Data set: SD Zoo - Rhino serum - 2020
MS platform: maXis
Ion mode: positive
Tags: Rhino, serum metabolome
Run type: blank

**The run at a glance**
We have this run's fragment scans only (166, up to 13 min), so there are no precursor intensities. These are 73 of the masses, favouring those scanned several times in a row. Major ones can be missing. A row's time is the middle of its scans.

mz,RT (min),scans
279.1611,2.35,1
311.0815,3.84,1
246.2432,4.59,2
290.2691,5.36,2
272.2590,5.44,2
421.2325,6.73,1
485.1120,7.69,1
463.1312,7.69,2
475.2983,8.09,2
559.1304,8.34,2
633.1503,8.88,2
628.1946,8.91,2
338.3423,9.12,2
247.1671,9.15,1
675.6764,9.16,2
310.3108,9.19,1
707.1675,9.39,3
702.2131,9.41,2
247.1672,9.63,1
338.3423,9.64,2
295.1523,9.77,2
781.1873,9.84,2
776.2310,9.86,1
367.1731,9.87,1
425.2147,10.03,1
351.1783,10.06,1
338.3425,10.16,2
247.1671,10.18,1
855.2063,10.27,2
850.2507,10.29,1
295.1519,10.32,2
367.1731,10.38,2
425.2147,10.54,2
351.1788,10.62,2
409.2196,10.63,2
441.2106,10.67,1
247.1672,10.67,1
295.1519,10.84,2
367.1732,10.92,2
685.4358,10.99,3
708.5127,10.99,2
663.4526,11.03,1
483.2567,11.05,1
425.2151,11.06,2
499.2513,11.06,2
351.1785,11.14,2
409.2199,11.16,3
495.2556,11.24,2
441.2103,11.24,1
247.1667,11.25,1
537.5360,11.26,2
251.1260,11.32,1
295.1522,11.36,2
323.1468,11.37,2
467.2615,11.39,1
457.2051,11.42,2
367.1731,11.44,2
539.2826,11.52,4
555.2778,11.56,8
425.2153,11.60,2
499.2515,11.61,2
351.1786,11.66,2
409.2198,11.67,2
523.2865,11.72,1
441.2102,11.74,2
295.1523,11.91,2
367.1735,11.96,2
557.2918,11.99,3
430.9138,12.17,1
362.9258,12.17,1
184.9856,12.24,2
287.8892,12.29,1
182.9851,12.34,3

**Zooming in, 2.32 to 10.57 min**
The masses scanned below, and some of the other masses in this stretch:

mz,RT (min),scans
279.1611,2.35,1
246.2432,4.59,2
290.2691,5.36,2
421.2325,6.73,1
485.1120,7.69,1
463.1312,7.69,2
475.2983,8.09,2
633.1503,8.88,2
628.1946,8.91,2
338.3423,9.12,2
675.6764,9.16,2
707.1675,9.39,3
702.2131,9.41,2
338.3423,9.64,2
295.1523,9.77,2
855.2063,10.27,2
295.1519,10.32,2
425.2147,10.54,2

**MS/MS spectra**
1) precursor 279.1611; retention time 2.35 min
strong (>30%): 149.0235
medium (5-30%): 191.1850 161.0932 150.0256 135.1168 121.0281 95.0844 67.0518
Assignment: Level 2: Dibutyl phthalate | C16H22O4 | [M+H]+ | CCCCOC(=O)c1ccccc1C(=O)OCCCC Ambiguous: Diisobutyl phthalate (CC(C)COC(=O)c1ccccc1C(=O)OCC(C)C) fits too. Belongs to Benzenoids > Benzene and substituted derivatives.
Annotated peaks:
  121.0281: C7H5O2+
  135.1168: C10H15+
  149.0235: C8H5O3+

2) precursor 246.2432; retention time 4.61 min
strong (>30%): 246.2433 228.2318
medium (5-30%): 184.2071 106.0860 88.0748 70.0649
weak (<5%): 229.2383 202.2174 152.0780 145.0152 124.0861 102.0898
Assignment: Composition C14H32NO2+; not identified further.
Annotated peaks:
  184.2071: C12H26N+ (C2H6O2 lost)
  202.2174: C12H28NO+ (C2H4O lost)
  228.2318: C14H30NO+ (H2O lost)
  246.2433: C14H32NO2+ precursor

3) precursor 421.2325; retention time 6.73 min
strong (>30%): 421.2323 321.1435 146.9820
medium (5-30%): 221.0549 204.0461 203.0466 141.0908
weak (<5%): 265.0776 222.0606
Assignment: Ion C18H39NaO7P+, likely [M+Na]+ of C18H39O7P; structure open. Likely class: Organic phosphoric acids and derivatives.
Annotated peaks:
  141.0908: C8H13O2+
  146.9820: C2H5NaO4P+
  221.0549: C6H15NaO5P+
  321.1435: C12H27NaO6P+
  421.2323: C18H39NaO7P+ precursor
Structure candidates for C18H39O7P [M+Na]+, most likely first:
  Tri(butoxyethyl)phosphate, CCCCOCCOP(=O)(OCCOCCCC)OCCOCCCC (17%)
  none of these (83%)

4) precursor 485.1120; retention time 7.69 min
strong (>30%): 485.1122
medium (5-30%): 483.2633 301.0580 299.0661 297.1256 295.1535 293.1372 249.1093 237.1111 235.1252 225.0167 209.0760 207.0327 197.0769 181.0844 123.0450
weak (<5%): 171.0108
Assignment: Composition C23H21F3N2NaO3S+; not identified further. Another ion of the same compound would help confirm this.
Annotated peaks:
  171.0108: C7H7O3S+
  207.0327: C11H5FN2Na+
  293.1372: C20H21S+
  485.1122: C23H21F3N2NaO3S+ precursor

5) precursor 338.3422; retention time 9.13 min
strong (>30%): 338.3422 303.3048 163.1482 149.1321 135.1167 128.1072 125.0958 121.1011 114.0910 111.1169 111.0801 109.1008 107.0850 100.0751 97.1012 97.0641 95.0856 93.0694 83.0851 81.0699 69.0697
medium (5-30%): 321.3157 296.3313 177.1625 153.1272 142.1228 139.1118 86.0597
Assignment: Composition C22H44NO+; not identified further. Likely class: Fatty Acyls.
Annotated peaks:
  69.0697: C5H9+
  81.0699: C6H9+
  83.0851: C6H11+
  86.0597: C4H8NO+
  93.0694: C7H9+
  95.0856: C7H11+
  97.0641: C6H9O+
  97.1012: C7H13+
  100.0751: C5H10NO+
  107.0850: C8H11+
  109.1008: C8H13+
  111.0801: C7H11O+
  111.1169: C8H15+
  114.0910: C6H12NO+
  121.1011: C9H13+
  125.0958: C8H13O+
  128.1072: C7H14NO+
  135.1167: C10H15+
  139.1118: C9H15O+
  142.1228: C8H16NO+
  149.1321: C11H17+
  153.1272: C10H17O+
  163.1482: C12H19+
  296.3313: C20H42N+ (C2H2O lost)
  303.3048: C22H39+ (H2O + NH3 lost)
  321.3157: C22H41O+ (NH3 lost)
  338.3422: C22H44NO+ precursor

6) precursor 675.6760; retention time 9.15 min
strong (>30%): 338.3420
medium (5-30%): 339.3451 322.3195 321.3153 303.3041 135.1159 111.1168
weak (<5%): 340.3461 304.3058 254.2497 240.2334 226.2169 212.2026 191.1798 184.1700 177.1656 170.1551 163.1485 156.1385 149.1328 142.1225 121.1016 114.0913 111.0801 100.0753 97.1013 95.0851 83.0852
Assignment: Composition C44H87N2O2+; not identified further. Likely class: Fatty Acyls.
Annotated peaks:
  97.1013: C7H13+
  111.1168: C8H15+
  149.1328: C11H17+
  303.3041: C22H39+
  321.3153: C22H41O+
  338.3420: C22H44NO+

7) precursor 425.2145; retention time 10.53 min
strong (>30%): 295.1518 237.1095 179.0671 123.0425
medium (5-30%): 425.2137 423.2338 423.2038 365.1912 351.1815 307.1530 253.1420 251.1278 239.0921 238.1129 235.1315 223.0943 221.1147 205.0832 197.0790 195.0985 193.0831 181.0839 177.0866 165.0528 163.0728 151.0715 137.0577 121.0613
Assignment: Ion C20H34NaO8+, likely [M+Na]+ of C20H34O8; structure open.
Annotated peaks:
  163.0728: C8H12NaO2+
  165.0528: C7H10NaO3+
  193.0831: C9H14NaO3+
  197.0790: C8H14NaO4+
  205.0832: C10H14NaO3+
  221.1147: C11H18NaO3+
  223.0943: C10H16NaO4+
  239.0921: C12H15O5+
  251.1278: C14H19O4+
  351.1815: C19H27O6+
  425.2137: C20H34NaO8+ precursor

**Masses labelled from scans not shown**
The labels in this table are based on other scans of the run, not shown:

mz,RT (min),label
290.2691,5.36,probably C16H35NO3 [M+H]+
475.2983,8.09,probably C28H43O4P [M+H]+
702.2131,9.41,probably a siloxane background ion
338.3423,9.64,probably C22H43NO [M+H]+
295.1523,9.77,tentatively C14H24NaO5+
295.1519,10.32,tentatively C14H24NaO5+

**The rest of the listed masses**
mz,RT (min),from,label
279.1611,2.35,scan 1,"putatively Dibutyl phthalate or an isomer, C16H22O4 [M+H]+, usually a lab contaminant"
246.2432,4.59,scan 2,C14H32NO2+
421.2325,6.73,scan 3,probably C18H39O7P [M+Na]+
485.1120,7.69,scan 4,probably C23H21F3N2NaO3S+
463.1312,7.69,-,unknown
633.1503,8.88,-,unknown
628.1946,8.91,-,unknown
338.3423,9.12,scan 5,C22H44NO+
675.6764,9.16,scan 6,C44H87N2O2+
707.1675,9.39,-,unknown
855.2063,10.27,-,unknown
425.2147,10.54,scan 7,probably C20H34O8 [M+Na]+